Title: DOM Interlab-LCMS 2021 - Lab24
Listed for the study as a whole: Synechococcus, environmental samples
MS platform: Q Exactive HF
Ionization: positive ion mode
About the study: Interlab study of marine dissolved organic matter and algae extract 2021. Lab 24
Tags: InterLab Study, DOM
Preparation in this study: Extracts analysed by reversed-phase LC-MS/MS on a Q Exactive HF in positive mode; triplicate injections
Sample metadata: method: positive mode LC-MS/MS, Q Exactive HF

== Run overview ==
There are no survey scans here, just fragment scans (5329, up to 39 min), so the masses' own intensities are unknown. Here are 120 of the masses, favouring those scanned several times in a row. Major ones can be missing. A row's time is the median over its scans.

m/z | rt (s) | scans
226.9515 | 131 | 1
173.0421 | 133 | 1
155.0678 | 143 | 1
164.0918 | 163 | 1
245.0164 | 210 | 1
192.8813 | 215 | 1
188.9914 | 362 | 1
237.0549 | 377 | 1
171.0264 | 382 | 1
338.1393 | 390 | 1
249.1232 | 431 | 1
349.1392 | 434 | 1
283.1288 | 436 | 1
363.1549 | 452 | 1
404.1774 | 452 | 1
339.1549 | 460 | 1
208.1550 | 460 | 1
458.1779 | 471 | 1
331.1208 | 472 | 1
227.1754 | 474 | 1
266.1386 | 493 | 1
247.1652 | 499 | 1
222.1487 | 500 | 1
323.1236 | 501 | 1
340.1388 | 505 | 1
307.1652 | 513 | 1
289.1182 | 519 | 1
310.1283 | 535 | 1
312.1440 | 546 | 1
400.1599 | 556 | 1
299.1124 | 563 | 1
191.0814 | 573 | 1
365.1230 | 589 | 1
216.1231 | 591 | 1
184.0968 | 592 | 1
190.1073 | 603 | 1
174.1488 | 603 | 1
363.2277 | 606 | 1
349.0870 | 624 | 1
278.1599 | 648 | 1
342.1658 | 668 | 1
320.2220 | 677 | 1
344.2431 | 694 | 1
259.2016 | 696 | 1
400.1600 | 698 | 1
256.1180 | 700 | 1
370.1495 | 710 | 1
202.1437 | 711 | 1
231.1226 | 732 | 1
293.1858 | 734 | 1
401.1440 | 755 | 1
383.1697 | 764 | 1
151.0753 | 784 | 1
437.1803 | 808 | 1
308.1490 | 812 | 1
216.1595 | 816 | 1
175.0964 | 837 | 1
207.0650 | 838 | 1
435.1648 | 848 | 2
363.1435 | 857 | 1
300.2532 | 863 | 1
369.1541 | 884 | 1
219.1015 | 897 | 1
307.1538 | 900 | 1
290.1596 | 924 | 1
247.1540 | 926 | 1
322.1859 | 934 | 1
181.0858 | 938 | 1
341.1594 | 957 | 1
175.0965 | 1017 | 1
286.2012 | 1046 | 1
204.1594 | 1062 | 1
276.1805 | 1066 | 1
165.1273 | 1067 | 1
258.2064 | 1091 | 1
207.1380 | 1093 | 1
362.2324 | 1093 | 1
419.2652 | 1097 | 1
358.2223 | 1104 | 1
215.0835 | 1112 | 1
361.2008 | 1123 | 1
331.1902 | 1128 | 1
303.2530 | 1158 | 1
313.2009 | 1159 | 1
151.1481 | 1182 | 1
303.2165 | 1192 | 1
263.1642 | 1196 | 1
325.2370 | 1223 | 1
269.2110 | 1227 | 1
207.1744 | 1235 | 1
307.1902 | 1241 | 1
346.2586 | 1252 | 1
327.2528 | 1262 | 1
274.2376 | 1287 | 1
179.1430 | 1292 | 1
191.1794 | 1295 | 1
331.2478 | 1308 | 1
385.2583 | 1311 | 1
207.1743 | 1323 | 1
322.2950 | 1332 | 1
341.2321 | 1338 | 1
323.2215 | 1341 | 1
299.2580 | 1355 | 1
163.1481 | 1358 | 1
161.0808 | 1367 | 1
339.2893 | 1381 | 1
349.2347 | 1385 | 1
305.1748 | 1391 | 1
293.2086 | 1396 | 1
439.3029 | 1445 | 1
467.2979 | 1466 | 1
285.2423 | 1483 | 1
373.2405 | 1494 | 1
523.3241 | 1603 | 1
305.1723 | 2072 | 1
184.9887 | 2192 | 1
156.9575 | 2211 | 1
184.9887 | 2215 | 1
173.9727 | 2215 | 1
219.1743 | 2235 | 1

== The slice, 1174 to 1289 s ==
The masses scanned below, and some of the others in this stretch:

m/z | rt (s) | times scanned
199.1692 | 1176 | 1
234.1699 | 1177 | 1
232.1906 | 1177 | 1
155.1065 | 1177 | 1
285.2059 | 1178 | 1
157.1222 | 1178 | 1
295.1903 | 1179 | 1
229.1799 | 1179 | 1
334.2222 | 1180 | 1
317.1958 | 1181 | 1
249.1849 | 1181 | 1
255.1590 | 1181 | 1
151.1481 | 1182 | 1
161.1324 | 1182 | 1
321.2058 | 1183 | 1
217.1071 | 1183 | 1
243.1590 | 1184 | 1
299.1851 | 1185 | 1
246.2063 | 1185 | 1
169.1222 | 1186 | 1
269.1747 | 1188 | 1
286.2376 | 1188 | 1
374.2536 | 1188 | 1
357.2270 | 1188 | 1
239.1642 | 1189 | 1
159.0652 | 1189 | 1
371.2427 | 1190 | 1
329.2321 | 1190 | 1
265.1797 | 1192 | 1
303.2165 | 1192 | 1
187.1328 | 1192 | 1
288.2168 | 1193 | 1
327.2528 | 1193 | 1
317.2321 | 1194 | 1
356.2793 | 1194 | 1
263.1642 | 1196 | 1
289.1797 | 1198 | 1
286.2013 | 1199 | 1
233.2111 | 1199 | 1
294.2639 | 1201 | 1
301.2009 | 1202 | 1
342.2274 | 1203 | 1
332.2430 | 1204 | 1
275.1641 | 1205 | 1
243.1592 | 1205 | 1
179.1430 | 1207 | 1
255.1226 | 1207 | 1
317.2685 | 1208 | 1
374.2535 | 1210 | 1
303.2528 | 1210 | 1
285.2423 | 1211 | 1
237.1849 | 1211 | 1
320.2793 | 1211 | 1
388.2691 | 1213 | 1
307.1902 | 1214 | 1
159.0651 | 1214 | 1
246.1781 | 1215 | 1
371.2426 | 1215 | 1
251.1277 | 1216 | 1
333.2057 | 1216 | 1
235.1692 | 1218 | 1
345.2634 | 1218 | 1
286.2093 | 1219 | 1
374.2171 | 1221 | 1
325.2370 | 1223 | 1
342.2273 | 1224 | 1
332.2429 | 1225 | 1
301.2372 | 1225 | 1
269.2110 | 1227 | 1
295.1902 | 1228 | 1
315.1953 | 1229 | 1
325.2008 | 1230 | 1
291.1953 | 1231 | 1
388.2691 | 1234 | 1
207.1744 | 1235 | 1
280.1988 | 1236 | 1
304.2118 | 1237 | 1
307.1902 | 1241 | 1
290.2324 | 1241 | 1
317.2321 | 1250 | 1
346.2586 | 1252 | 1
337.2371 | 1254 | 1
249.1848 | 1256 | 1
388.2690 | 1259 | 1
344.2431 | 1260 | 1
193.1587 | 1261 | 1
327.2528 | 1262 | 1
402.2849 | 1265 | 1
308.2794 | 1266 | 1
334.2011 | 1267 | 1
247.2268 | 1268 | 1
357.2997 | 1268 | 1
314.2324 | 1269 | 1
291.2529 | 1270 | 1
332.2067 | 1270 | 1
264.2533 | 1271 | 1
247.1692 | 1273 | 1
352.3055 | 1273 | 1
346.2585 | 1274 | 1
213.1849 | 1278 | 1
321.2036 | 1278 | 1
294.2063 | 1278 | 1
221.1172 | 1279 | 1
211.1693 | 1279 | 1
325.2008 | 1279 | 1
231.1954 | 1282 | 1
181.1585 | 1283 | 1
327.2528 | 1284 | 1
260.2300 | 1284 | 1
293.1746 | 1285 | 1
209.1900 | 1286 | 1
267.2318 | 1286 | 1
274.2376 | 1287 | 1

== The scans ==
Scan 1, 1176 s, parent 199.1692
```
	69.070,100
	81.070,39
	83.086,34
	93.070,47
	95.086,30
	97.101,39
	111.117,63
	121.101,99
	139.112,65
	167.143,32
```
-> Ion formula C12H23O2+; adduct and structure open. Confidence 1.00.
Annotated peaks: 167.143 = C11H19O+ loss of CH4O | 139.112 = C9H15O+ loss of C3H8O | 121.101 = C9H13+ | 111.117 = C8H15+ loss of C4H8O2 | 97.101 = C7H13+ loss of C5H10O2 | 95.086 = C7H11+ loss of C5H12O2 | 93.070 = C7H9+ | 83.086 = C6H11+ loss of C6H12O2 | 81.070 = C6H9+ loss of C6H14O2 | 69.070 = C5H9+ loss of C7H14O2

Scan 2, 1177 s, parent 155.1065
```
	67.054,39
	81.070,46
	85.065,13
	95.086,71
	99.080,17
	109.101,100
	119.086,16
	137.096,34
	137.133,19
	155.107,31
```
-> C9H15O2+; most likely C9H14O2 as [M+H]+. No structure assigned. Confidence 0.82.
Annotated peaks: 155.107 = precursor | 137.096 = C9H13O+ loss of H2O | 119.086 = C9H11+ loss of 2 H2O | 109.101 = C8H13+ loss of CH2O2 | 99.080 = C6H11O+ loss of C3H4O | 95.086 = C7H11+ loss of C2H4O2 | 85.065 = C5H9O+ loss of C4H6O | 81.070 = C6H9+ loss of C3H6O2 | 67.054 = C5H7+ loss of C4H8O2

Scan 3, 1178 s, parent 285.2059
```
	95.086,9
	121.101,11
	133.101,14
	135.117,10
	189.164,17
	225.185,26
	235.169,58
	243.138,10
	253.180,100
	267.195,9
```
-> C16H29O4+; most likely C16H28O4 as [M+H]+. No structure assigned. Confidence 0.92.
Annotated peaks: 267.195 = C16H27O3+ loss of H2O | 253.180 = C15H25O3+ loss of CH4O | 235.169 = C15H23O2+ | 225.185 = C14H25O2+ loss of C2H4O2 | 189.164 = C14H21+ | 135.117 = C10H15+ loss of C6H14O4 | 133.101 = C10H13+ | 121.101 = C9H13+ loss of C7H16O4 | 95.086 = C7H11+ loss of C9H18O4

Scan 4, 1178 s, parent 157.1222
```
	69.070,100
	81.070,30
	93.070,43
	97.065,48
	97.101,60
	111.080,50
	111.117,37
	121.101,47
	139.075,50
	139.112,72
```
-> Ion formula C9H17O2+; adduct and structure open. Confidence 1.00. Likely class: Lactones.
Annotated peaks: 139.112 = C9H15O+ loss of H2O | 121.101 = C9H13+ loss of 2 H2O | 111.117 = C8H15+ loss of CH2O2 | 111.080 = C7H11O+ loss of C2H6O | 97.101 = C7H13+ loss of C2H4O2 | 97.065 = C6H9O+ loss of C3H8O | 93.070 = C7H9+ | 81.070 = C6H9+ loss of C3H8O2 | 69.070 = C5H9+ loss of C4H8O2

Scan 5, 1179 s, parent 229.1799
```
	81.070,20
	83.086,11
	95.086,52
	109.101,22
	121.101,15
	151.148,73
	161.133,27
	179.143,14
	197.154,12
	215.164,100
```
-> C13H25O3+; most likely C13H24O3 as [M+H]+. No structure assigned. Confidence 0.99. Likely class: Fatty Acyls.
Annotated peaks: 215.164 = C12H23O3+ loss of CH2 | 197.154 = C12H21O2+ loss of CH4O | 179.143 = C12H19O+ | 161.133 = C12H17+ | 151.148 = C11H19+ loss of C2H6O3 | 121.101 = C9H13+ | 109.101 = C8H13+ loss of C5H12O3 | 95.086 = C7H11+ loss of C6H14O3 | 83.086 = C6H11+ loss of C7H14O3 | 81.070 = C6H9+ loss of C7H16O3

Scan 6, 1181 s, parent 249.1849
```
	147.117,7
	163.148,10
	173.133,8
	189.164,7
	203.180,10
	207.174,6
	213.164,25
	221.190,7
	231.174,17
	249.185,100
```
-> Ion formula C16H25O2+; adduct and structure open. Confidence 1.00.
Annotated peaks: 249.185 = precursor | 231.174 = C16H23O+ loss of H2O | 221.190 = C15H25O+ loss of CO | 213.164 = C16H21+ loss of 2 H2O | 207.174 = C14H23O+ loss of C2H2O | 203.180 = C15H23+ loss of CH2O2 | 189.164 = C14H21+ loss of C2H4O2 | 173.133 = C13H17+ loss of C3H8O2 | 163.148 = C12H19+ loss of C4H6O2 | 147.117 = C11H15+ loss of C5H10O2

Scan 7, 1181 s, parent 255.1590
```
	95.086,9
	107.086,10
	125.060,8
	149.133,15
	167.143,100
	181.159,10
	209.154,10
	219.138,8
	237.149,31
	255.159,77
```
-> Ion formula C14H23O4+; adduct and structure open. Confidence 0.99.
Annotated peaks: 255.159 = precursor | 237.149 = C14H21O3+ loss of H2O | 219.138 = C14H19O2+ loss of 2 H2O | 209.154 = C13H21O2+ loss of CH2O2 | 181.159 = C12H21O+ loss of C2H2O3 | 167.143 = C11H19O+ loss of C3H4O3 | 149.133 = C11H17+ loss of C3H6O4 | 125.060 = C7H9O2+ loss of C7H14O2 | 107.086 = C8H11+ loss of C6H12O4 | 95.086 = C7H11+ loss of C7H12O4

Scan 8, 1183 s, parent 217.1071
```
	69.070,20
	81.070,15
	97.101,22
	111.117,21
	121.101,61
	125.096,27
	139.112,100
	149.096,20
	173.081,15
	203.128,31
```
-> Ion formula C10H17O5+; adduct and structure open. Confidence 0.97.
Annotated peaks: 173.081 = C8H13O4+ loss of C2H4O | 139.112 = C9H15O+ loss of CH2O4 | 125.096 = C8H13O+ loss of C2H4O4 | 121.101 = C9H13+ loss of CH4O5 | 111.117 = C8H15+ loss of C2H2O5 | 97.101 = C7H13+ loss of C3H4O5 | 81.070 = C6H9+ loss of C4H8O5 | 69.070 = C5H9+ loss of C5H8O5

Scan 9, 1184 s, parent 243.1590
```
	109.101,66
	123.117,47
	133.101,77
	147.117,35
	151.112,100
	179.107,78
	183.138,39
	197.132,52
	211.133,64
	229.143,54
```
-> C13H23O4+; most likely C13H22O4 as [M+H]+. No structure assigned. Confidence 0.97.
Annotated peaks: 229.143 = C12H21O4+ loss of CH2 | 211.133 = C12H19O3+ loss of CH4O | 183.138 = C11H19O2+ loss of C2H4O2 | 179.107 = C11H15O2+ | 151.112 = C10H15O+ loss of C3H8O3 | 147.117 = C11H15+ | 133.101 = C10H13+ | 123.117 = C9H15+ loss of C4H8O4 | 109.101 = C8H13+ loss of C5H10O4
Structure candidates for C13H22O4 [M+H]+, most likely first: dimethyl undec-3-enedioate, COC(=O)CC=CCCCCCCC(=O)OC 11% | other 89%

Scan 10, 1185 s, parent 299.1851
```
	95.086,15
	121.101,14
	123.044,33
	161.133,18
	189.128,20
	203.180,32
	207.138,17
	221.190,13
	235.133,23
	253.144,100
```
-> Ion formula C16H27O5+; adduct and structure open. Confidence 0.99.
Annotated peaks: 253.144 = C14H21O4+ loss of C2H6O | 235.133 = C14H19O3+ | 221.190 = C15H25O+ loss of CH2O4 | 207.138 = C13H19O2+ loss of C3H8O3 | 203.180 = C15H23+ loss of CH4O5 | 189.128 = C13H17O+ | 161.133 = C12H17+ loss of C4H10O5 | 123.044 = C7H7O2+ loss of C9H20O3 | 121.101 = C9H13+ loss of C7H14O5 | 95.086 = C7H11+

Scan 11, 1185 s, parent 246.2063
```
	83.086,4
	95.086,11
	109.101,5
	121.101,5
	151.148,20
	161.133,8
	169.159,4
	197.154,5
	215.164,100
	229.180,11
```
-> Ion formula C13H28NO3+; adduct and structure open. Confidence 1.00.
Annotated peaks: 229.180 = C13H25O3+ loss of NH3 | 215.164 = C12H23O3+ loss of CH5N | 197.154 = C12H21O2+ | 161.133 = C12H17+ | 151.148 = C11H19+ | 121.101 = C9H13+ | 109.101 = C8H13+ | 95.086 = C7H11+ | 83.086 = C6H11+ loss of C7H17NO3

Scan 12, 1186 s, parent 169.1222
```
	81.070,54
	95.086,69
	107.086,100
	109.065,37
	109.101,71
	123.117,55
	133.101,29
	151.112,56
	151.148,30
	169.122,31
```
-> Ion formula C10H17O2+; adduct and structure open. Confidence 1.00.
Annotated peaks: 169.122 = precursor | 151.112 = C10H15O+ loss of H2O | 133.101 = C10H13+ loss of 2 H2O | 123.117 = C9H15+ loss of CH2O2 | 109.101 = C8H13+ loss of C2H4O2 | 109.065 = C7H9O+ loss of C3H8O | 107.086 = C8H11+ loss of C2H6O2 | 95.086 = C7H11+ loss of C3H6O2 | 81.070 = C6H9+ loss of C4H8O2

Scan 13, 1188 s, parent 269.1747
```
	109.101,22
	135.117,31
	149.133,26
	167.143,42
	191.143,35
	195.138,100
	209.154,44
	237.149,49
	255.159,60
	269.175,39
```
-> C15H25O4+; most likely C15H24O4 as [M+H]+. No structure assigned. Confidence 0.84.
Annotated peaks: 269.175 = precursor | 255.159 = C14H23O4+ loss of CH2 | 237.149 = C14H21O3+ loss of CH4O | 209.154 = C13H21O2+ loss of C2H4O2 | 195.138 = C12H19O2+ loss of C3H6O2 | 191.143 = C13H19O+ loss of C2H6O3 | 167.143 = C11H19O+ loss of C4H6O3 | 149.133 = C11H17+ loss of C4H8O4 | 135.117 = C10H15+ loss of C5H10O4 | 109.101 = C8H13+ loss of C7H12O4

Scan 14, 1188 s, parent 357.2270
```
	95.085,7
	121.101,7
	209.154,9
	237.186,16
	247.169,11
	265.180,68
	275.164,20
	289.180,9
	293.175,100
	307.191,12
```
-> C19H33O6+; most likely C19H32O6 as [M+H]+. No structure assigned. Confidence 0.95.
Annotated peaks: 307.191 = C18H27O4+ | 293.175 = C17H25O4+ | 289.180 = C18H25O3+ | 275.164 = C17H23O3+ | 265.180 = C16H25O3+ loss of C3H8O3 | 247.169 = C16H23O2+ | 237.186 = C15H25O2+ loss of C4H8O4 | 209.154 = C13H21O2+ loss of C6H12O4 | 121.101 = C9H13+ | 95.085 = C7H11+

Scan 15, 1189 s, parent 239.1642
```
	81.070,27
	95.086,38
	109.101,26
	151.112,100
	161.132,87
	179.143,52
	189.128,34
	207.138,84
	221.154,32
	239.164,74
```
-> Ion formula C14H23O3+; adduct and structure open. Confidence 1.00.
Annotated peaks: 239.164 = precursor | 221.154 = C14H21O2+ loss of H2O | 207.138 = C13H19O2+ loss of CH4O | 189.128 = C13H17O+ | 179.143 = C12H19O+ loss of C2H4O2 | 161.132 = C12H17+ loss of C2H6O3 | 151.112 = C10H15O+ loss of C4H8O2 | 109.101 = C8H13+ loss of C6H10O3 | 95.086 = C7H11+ loss of C7H12O3 | 81.070 = C6H9+ loss of C8H14O3

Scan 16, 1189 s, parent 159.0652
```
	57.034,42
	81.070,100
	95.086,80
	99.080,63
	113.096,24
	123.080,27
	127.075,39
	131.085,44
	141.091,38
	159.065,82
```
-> Ion formula C7H11O4+; adduct and structure open. Confidence 0.99.
Annotated peaks: 159.065 = precursor | 81.070 = C6H9+ loss of CH2O4 | 57.034 = C3H5O+ loss of C4H6O3

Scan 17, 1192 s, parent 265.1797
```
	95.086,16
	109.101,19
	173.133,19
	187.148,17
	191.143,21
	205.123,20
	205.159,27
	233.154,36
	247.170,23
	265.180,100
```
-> Ion formula C16H25O3+; adduct and structure open. Confidence 0.93.
Annotated peaks: 265.180 = precursor | 247.170 = C16H23O2+ loss of H2O | 233.154 = C15H21O2+ loss of CH4O | 205.159 = C14H21O+ loss of C2H4O2 | 205.123 = C13H17O2+ loss of C3H8O | 191.143 = C13H19O+ loss of C3H6O2 | 187.148 = C14H19+ loss of C2H6O3 | 173.133 = C13H17+ loss of C3H8O3 | 109.101 = C8H13+ loss of C8H12O3 | 95.086 = C7H11+ loss of C9H14O3

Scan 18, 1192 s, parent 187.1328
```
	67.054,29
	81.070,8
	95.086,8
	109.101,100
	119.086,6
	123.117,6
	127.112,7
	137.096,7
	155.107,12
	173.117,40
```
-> C10H19O3+; most likely C10H18O3 as [M+H]+. No structure assigned. Confidence 0.97.
Annotated peaks: 173.117 = C9H17O3+ loss of CH2 | 155.107 = C9H15O2+ loss of CH4O | 137.096 = C9H13O+ | 127.112 = C8H15O+ loss of C2H4O2 | 123.117 = C9H15+ loss of CH2O2 + H2O | 119.086 = C9H11+ | 109.101 = C8H13+ loss of C2H6O3 | 95.086 = C7H11+ loss of C3H8O3 | 81.070 = C6H9+ loss of C4H10O3 | 67.054 = C5H7+ loss of C5H12O3

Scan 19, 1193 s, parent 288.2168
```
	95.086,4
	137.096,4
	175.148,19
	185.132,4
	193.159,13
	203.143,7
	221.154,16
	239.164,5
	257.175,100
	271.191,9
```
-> Ion formula C15H30NO4+; adduct and structure open. Confidence 1.00.
Annotated peaks: 271.191 = C15H27O4+ loss of NH3 | 257.175 = C14H25O4+ loss of CH5N | 239.164 = C14H23O3+ | 221.154 = C14H21O2+ | 203.143 = C14H19O+ | 193.159 = C13H21O+ | 185.132 = C14H17+ | 175.148 = C13H19+

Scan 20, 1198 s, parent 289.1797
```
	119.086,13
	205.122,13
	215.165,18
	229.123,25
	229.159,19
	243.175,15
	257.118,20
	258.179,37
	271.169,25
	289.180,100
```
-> Ion formula C18H25O3+; adduct and structure open. Confidence 0.99.
Annotated peaks: 289.180 = precursor | 271.169 = C18H23O2+ loss of H2O | 243.175 = C17H23O+ loss of CH2O2 | 229.159 = C16H21O+ loss of C2H4O2 | 229.123 = C15H17O2+ loss of C3H8O | 205.122 = C13H17O2+ loss of C5H8O | 119.086 = C9H11+ loss of C9H14O3

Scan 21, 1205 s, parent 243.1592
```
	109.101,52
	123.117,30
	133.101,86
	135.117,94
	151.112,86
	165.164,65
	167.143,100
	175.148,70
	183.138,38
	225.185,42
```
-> C13H23O4+; most likely C13H22O4 as [M+H]+. No structure assigned. Confidence 0.85.
Annotated peaks: 183.138 = C11H19O2+ loss of C2H4O2 | 167.143 = C11H19O+ loss of C2H4O3 | 165.164 = C12H21+ loss of CH2O4 | 151.112 = C10H15O+ loss of C3H8O3 | 135.117 = C10H15+ loss of C3H8O4 | 133.101 = C10H13+ | 123.117 = C9H15+ loss of C4H8O4 | 109.101 = C8H13+ loss of C5H10O4

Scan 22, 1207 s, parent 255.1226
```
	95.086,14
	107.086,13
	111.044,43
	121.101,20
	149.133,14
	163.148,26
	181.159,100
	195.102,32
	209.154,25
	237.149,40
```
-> Precursor loses C2H4O2 to 195.102. Fragments with one fitting formula: 149.133 C11H17+, 121.101 C9H13+, 111.044 C6H7O2+, 107.086 C8H11+, 95.086 C7H11+. Formula: undetermined. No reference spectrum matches.

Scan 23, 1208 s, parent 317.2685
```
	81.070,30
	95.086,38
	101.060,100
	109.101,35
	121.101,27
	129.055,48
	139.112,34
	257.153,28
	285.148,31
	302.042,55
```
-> Tentatively 9,10-Dihydroxystearic acid, CCCCCCCCC(O)C(O)CCCCCCCC(=O)O or a related isomer (C18H36O4, [M+H]+). Confidence 0.64.
Annotated peaks: 139.112 = C9H15O+ | 129.055 = C6H9O3+ | 121.101 = C9H13+ | 109.101 = C8H13+ | 101.060 = C5H9O2+ | 95.086 = C7H11+ | 81.070 = C6H9+

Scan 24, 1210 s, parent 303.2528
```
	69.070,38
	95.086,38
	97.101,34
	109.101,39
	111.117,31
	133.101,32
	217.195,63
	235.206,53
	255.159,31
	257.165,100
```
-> C17H35O4+; most likely C17H34O4 as [M+H]+. No structure assigned. Confidence 0.98. Likely class: Fatty Acyls.
Annotated peaks: 235.206 = C16H27O+ | 217.195 = C16H25+ | 133.101 = C10H13+ | 111.117 = C8H15+ loss of C9H20O4 | 109.101 = C8H13+ | 97.101 = C7H13+ | 95.086 = C7H11+ | 69.070 = C5H9+

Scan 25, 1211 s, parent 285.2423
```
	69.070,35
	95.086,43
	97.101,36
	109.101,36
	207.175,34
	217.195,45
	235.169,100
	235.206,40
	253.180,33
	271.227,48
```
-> Ion formula C17H33O3+; adduct and structure open. Confidence 0.97.
Annotated peaks: 271.227 = C16H31O3+ loss of CH2 | 235.206 = C16H27O+ | 217.195 = C16H25+ | 207.175 = C14H23O+ | 109.101 = C8H13+ loss of C9H20O3 | 97.101 = C7H13+ loss of C10H20O3 | 95.086 = C7H11+ loss of C10H22O3 | 69.070 = C5H9+

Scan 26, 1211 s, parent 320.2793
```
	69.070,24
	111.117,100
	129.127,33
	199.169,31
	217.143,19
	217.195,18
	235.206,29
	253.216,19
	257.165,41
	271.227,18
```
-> Appears at about the same time as scan 24, and the two masses fit one molecule, C17H34O4, as [M+H]+ there and [M+NH4]+ here. So this ion is probably C17H38NO4+.
Annotated peaks: 271.227 = C16H31O3+ | 253.216 = C16H29O2+ | 235.206 = C16H27O+ | 217.195 = C16H25+ | 129.127 = C8H17O+ loss of C9H21NO3 | 111.117 = C8H15+ | 69.070 = C5H9+

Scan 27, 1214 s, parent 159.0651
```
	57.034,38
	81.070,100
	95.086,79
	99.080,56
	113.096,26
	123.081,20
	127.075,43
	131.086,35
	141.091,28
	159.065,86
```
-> C7H11O4+; most likely C7H10O4 as [M+H]+. No structure assigned. Confidence 0.81.
Annotated peaks: 159.065 = precursor | 81.070 = C6H9+ loss of CH2O4 | 57.034 = C3H5O+ loss of C4H6O3

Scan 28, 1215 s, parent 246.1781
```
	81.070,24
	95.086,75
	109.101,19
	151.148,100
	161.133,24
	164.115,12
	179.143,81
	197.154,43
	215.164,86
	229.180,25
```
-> Ion formula probably C13H25O4+. The selected precursor is its M+1 isotope peak. Confidence 0.54.

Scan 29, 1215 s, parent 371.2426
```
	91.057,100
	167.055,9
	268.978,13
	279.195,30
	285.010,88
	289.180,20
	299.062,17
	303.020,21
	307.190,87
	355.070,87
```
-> C20H35O6+; most likely C20H34O6 as [M+H]+. No structure assigned. Much of the strong signal is not assigned to this ion.

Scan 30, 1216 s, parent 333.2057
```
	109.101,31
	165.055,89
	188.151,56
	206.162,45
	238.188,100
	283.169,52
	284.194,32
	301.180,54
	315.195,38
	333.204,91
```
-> Precursor loses H2O to 315.195, CH4O to 301.180. Fragments with one fitting formula: 109.101 C8H13+. Formula: undetermined. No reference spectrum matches.

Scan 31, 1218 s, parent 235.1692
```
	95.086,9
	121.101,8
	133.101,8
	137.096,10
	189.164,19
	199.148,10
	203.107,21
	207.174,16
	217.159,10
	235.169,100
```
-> Ion formula C15H23O2+; adduct and structure open. Confidence 1.00.
Annotated peaks: 235.169 = precursor | 217.159 = C15H21O+ loss of H2O | 207.174 = C14H23O+ loss of CO | 199.148 = C15H19+ loss of 2 H2O | 189.164 = C14H21+ loss of CH2O2 | 137.096 = C9H13O+ loss of C6H10O | 133.101 = C10H13+ loss of C5H10O2 | 121.101 = C9H13+ loss of C6H10O2 | 95.086 = C7H11+ loss of C8H12O2

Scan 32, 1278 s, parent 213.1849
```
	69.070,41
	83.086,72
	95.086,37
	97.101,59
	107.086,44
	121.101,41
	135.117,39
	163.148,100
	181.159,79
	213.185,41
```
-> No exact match. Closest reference: 12-Hydroxy lauric acid, O=C(O)CCCCCCCCCCCO ([M+H-H2O]+ 199.1693), shifted by +14.0157 (+CH2). 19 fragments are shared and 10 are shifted. That gives C13H25O2+. Reads as one more CH2 (methylated form or homolog). The scaffold is a hypothesis.
Annotated peaks: 213.185 = precursor | 181.159 = C12H21O+ loss of CH4O | 163.148 = C12H19+ | 135.117 = C10H15+ | 107.086 = C8H11+ | 97.101 = C7H13+ loss of C6H12O2 | 95.086 = C7H11+ loss of C6H14O2 | 83.086 = C6H11+ loss of C7H14O2 | 69.070 = C5H9+ loss of C8H16O2

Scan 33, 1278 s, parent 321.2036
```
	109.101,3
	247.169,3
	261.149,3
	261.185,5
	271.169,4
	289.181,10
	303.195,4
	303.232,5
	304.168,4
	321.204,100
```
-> Ion formula C17H30NaO4+; adduct and structure open. Another ion of the same compound would help confirm this. Confidence 0.98.
Annotated peaks: 321.204 = precursor | 261.185 = C17H25O2+ | 247.169 = C16H23O2+ | 109.101 = C8H13+

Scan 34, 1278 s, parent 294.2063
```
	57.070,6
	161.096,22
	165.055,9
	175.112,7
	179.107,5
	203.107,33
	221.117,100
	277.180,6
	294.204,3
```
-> Ion formula C17H28NO3+; adduct and structure open. Confidence 1.00. Likely class: Benzene and substituted derivatives.
Annotated peaks: 294.204 = precursor | 277.180 = C17H25O3+ loss of NH3 | 221.117 = C13H17O3+ loss of C4H11N | 179.107 = C11H15O2+ loss of C6H13NO | 175.112 = C12H15O+ loss of C5H13NO2 | 165.055 = C9H9O3+ loss of C8H19N | 161.096 = C11H13O+ loss of C6H15NO2 | 57.070 = C4H9+

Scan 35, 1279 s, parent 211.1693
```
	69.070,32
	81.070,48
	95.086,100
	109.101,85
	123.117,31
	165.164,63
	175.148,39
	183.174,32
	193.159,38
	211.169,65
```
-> Ion formula C13H23O2+; adduct and structure open. Confidence 1.00.
Annotated peaks: 211.169 = precursor | 193.159 = C13H21O+ loss of H2O | 183.174 = C12H23O+ loss of CO | 175.148 = C13H19+ loss of 2 H2O | 165.164 = C12H21+ loss of CH2O2 | 123.117 = C9H15+ loss of C4H8O2 | 109.101 = C8H13+ loss of C5H10O2 | 95.086 = C7H11+ loss of C6H12O2 | 81.070 = C6H9+ loss of C7H14O2 | 69.070 = C5H9+ loss of C8H14O2

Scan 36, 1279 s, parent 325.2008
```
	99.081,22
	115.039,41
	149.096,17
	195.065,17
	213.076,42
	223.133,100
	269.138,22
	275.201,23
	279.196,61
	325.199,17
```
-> Ion formula C18H29O5+; adduct and structure open. Confidence 0.93.
Annotated peaks: 325.199 = precursor | 279.196 = C17H27O3+ loss of CH2O2 | 269.138 = C14H21O5+ loss of C4H8 | 223.133 = C13H19O3+ loss of C5H10O2 | 213.076 = C10H13O5+ loss of C8H16 | 195.065 = C10H11O4+ loss of C8H18O | 149.096 = C10H13O+ loss of C8H16O4 | 115.039 = C5H7O3+ | 99.081 = C6H11O+

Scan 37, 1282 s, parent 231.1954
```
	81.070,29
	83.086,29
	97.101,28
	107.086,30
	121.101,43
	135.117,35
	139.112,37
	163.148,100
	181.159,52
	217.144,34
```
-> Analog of 12-Hydroxy lauric acid (O=C(O)CCCCCCCCCCCO); mass difference +14.0157, +CH2. 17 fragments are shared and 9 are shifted. Ion C13H27O3+, neutral C13H26O3. Suggests one more CH2 (methylated form or homolog). Treat the relationship as a lead only.
Annotated peaks: 181.159 = C12H21O+ | 163.148 = C12H19+ | 135.117 = C10H15+ | 121.101 = C9H13+ | 107.086 = C8H11+ | 97.101 = C7H13+ loss of C6H14O3 | 83.086 = C6H11+ loss of C7H16O3 | 81.070 = C6H9+

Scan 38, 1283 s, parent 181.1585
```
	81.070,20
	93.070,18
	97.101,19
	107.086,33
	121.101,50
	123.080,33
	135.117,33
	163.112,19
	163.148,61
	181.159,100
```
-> Ion formula C12H21O+; adduct and structure open. Confidence 1.00.
Annotated peaks: 181.159 = precursor | 163.148 = C12H19+ loss of H2O | 135.117 = C10H15+ loss of C2H6O | 123.080 = C8H11O+ loss of C4H10 | 121.101 = C9H13+ loss of C3H8O | 107.086 = C8H11+ loss of C4H10O | 97.101 = C7H13+ loss of C5H8O | 93.070 = C7H9+ loss of C5H12O | 81.070 = C6H9+ loss of C6H12O

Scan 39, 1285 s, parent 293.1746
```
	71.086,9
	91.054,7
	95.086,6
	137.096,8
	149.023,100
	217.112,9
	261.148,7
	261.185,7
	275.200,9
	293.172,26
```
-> C17H25O4+; most likely C17H24O4 as [M+H]+. No structure assigned. Confidence 0.93. Likely class: Benzene and substituted derivatives.
Annotated peaks: 293.172 = precursor | 261.148 = C16H21O3+ loss of CH4O | 149.023 = C8H5O3+ loss of C9H20O | 137.096 = C9H13O+ loss of C8H12O3 | 95.086 = C7H11+ loss of C10H14O4 | 91.054 = C7H7+ | 71.086 = C5H11+
Structure candidates for C17H24O4 [M+H]+, most likely first: monoisononyl phthalate, CC(C)CCCCCCOC(=O)c1ccccc1C(=O)O 15% | 2-nonoxycarbonylbenzoic acid, CCCCCCCCCOC(=O)c1ccccc1C(=O)O 6% | other 79%

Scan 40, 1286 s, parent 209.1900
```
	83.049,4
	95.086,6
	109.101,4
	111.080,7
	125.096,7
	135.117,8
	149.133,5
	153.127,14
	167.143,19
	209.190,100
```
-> Ion formula C14H25O+; adduct and structure open. Confidence 1.00.
Annotated peaks: 209.190 = precursor | 167.143 = C11H19O+ loss of C3H6 | 153.127 = C10H17O+ loss of C4H8 | 149.133 = C11H17+ loss of C3H8O | 135.117 = C10H15+ loss of C4H10O | 125.096 = C8H13O+ loss of C6H12 | 111.080 = C7H11O+ loss of C7H14 | 109.101 = C8H13+ loss of C6H12O | 95.086 = C7H11+ loss of C7H14O | 83.049 = C5H7O+ loss of C9H18

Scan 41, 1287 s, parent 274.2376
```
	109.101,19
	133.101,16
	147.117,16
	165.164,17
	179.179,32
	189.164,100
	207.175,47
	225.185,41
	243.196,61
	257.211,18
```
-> Ion formula C15H32NO3+; adduct and structure open. Confidence 1.00. Likely class: Fatty Acyls.
Annotated peaks: 257.211 = C15H29O3+ loss of NH3 | 243.196 = C14H27O3+ loss of CH5N | 225.185 = C14H25O2+ | 207.175 = C14H23O+ | 189.164 = C14H21+ | 179.179 = C13H23+ | 165.164 = C12H21+ | 147.117 = C11H15+ | 133.101 = C10H13+ | 109.101 = C8H13+

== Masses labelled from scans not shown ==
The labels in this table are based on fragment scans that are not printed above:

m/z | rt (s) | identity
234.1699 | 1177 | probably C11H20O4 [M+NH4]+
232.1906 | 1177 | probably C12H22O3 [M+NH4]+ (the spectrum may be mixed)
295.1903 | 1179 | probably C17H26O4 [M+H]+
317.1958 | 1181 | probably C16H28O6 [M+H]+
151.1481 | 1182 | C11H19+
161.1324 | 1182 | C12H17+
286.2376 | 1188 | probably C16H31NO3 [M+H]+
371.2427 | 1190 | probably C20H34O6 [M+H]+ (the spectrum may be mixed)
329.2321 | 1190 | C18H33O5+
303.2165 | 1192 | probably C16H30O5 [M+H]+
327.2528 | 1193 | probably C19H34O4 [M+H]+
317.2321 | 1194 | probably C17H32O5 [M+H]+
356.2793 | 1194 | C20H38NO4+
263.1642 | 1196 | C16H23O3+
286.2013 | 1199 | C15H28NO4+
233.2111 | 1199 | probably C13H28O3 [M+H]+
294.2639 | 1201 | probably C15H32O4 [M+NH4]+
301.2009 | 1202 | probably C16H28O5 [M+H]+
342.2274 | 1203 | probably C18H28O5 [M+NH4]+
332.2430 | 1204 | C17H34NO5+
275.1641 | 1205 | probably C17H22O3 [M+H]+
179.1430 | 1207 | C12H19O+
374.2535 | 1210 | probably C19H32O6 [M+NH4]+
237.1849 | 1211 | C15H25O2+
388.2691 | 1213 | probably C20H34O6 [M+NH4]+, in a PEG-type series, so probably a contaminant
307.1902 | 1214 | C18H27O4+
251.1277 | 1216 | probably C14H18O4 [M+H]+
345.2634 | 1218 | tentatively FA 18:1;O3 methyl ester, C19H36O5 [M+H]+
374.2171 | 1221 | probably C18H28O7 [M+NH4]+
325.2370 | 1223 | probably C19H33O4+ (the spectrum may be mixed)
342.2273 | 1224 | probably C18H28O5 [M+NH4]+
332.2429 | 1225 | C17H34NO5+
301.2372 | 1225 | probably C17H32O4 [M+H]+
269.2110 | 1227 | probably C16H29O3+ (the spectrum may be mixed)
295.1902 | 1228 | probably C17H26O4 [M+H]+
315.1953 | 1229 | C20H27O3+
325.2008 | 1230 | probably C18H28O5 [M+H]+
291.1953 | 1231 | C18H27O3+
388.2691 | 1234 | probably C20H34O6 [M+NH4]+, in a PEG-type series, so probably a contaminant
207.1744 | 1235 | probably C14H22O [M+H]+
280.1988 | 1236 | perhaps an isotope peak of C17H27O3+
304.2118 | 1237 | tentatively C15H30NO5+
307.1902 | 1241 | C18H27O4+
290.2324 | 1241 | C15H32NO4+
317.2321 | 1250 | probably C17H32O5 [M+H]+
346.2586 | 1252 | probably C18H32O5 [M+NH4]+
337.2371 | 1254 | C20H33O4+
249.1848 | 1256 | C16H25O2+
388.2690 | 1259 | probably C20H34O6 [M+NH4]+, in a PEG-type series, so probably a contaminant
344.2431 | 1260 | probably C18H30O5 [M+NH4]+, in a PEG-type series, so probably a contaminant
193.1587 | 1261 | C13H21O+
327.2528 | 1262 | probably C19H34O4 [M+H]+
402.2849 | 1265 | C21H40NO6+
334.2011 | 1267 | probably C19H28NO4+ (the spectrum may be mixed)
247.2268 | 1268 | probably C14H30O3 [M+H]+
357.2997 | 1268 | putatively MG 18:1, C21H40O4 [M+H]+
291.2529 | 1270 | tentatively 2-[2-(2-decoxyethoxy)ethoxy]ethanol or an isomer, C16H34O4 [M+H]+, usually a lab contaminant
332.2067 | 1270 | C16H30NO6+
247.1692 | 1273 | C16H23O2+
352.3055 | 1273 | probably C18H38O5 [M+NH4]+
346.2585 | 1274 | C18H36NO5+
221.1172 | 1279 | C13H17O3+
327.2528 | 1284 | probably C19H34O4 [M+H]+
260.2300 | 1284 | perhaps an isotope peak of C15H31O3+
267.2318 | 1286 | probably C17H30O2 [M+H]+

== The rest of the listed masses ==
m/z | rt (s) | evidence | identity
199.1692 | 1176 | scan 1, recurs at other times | C12H23O2+ (perhaps background, or a peak's tail)
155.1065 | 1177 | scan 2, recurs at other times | probably C9H14O2 [M+H]+ (perhaps background, or a peak's tail)
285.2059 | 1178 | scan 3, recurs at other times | probably C16H28O4 [M+H]+ (perhaps background, or a peak's tail)
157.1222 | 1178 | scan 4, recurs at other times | C9H17O2+ (perhaps background, or a peak's tail)
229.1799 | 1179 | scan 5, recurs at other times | probably C13H24O3 [M+H]+ (perhaps background, or a peak's tail)
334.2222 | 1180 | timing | probably [M+NH4]+ of the molecule that gives 317.1958 (C16H28O6)
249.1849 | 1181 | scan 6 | C16H25O2+
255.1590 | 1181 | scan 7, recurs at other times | C14H23O4+ (perhaps background, or a peak's tail)
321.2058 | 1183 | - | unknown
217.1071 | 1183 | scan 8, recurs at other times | C10H17O5+ (perhaps background, or a peak's tail)
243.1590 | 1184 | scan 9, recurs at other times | probably C13H22O4 [M+H]+ (perhaps background, or a peak's tail)
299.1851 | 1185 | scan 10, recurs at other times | C16H27O5+ (perhaps background, or a peak's tail)
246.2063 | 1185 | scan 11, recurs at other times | C13H28NO3+ (perhaps background, or a peak's tail)
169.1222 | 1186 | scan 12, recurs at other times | C10H17O2+ (perhaps background, or a peak's tail)
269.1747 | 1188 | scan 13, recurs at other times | probably C15H24O4 [M+H]+ (perhaps background, or a peak's tail)
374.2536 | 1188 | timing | probably [M+NH4]+ of the molecule that gives 357.2270 (C19H32O6)
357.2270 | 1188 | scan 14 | probably C19H32O6 [M+H]+
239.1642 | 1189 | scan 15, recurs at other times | C14H23O3+ (perhaps background, or a peak's tail)
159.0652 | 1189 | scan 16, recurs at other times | C7H11O4+ (perhaps background, or a peak's tail)
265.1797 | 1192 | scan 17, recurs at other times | C16H25O3+ (perhaps background, or a peak's tail)
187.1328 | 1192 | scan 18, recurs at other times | probably C10H18O3 [M+H]+ (perhaps background, or a peak's tail)
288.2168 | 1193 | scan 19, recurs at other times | C15H30NO4+ (perhaps background, or a peak's tail)
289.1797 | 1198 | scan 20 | C18H25O3+
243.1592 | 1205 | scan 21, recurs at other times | probably C13H22O4 [M+H]+ (perhaps background, or a peak's tail)
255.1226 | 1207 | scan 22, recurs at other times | unknown (perhaps background, or a peak's tail)
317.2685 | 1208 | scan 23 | tentatively 9,10-Dihydroxystearic acid or an isomer, C18H36O4 [M+H]+
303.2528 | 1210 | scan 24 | probably C17H34O4 [M+H]+
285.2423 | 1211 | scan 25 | C17H33O3+
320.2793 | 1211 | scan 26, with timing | probably [M+NH4]+ of the molecule that gives 303.2528 (C17H34O4)
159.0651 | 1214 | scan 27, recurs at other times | probably C7H10O4 [M+H]+ (perhaps background, or a peak's tail)
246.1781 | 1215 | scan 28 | perhaps an isotope peak of C13H25O4+
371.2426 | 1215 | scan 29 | probably C20H34O6 [M+H]+ (the spectrum may be mixed)
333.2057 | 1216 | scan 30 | unknown
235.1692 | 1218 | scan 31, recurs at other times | C15H23O2+ (perhaps background, or a peak's tail)
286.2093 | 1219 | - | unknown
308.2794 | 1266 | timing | probably [M+NH4]+ of the molecule that gives 291.2529 (tentatively 2-[2-(2-decoxyethoxy)ethoxy]ethanol or an isomer), usually a lab contaminant
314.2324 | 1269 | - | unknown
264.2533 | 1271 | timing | probably [M+NH4]+ of the molecule that gives 247.2268 (C14H30O3)
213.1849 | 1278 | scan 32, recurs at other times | C13H25O2+ (perhaps background, or a peak's tail)
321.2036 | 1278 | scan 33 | probably C17H30NaO4+
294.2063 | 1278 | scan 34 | C17H28NO3+
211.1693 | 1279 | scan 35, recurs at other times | C13H23O2+ (perhaps background, or a peak's tail)
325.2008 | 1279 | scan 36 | C18H29O5+
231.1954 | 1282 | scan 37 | C13H27O3+
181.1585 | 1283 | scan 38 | C12H21O+
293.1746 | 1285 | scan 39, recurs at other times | probably C17H24O4 [M+H]+ (perhaps background, or a peak's tail)
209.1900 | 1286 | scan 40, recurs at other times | C14H25O+ (perhaps background, or a peak's tail)
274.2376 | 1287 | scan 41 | C15H32NO3+

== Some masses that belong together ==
- At 1181 s, 2 masses probably come from one molecule, C16H28O6: 317.1958 [M+H]+ and 334.2222 [M+NH4]+.
- At 1188 s, 2 masses probably come from one molecule, C19H32O6: 357.2270 [M+H]+ and 374.2536 [M+NH4]+.
- At 1210 s, 2 masses probably come from one molecule, C17H34O4: 303.2528 [M+H]+ and 320.2793 [M+NH4]+.
- At 1268 s, 2 masses probably come from one molecule, C14H30O3: 247.2268 [M+H]+ and 264.2533 [M+NH4]+.
- At 1270 s, 2 masses probably come from one molecule, tentatively 2-[2-(2-decoxyethoxy)ethoxy]ethanol or an isomer (C16H34O4), usually a lab contaminant: 291.2529 [M+H]+ and 308.2794 [M+NH4]+.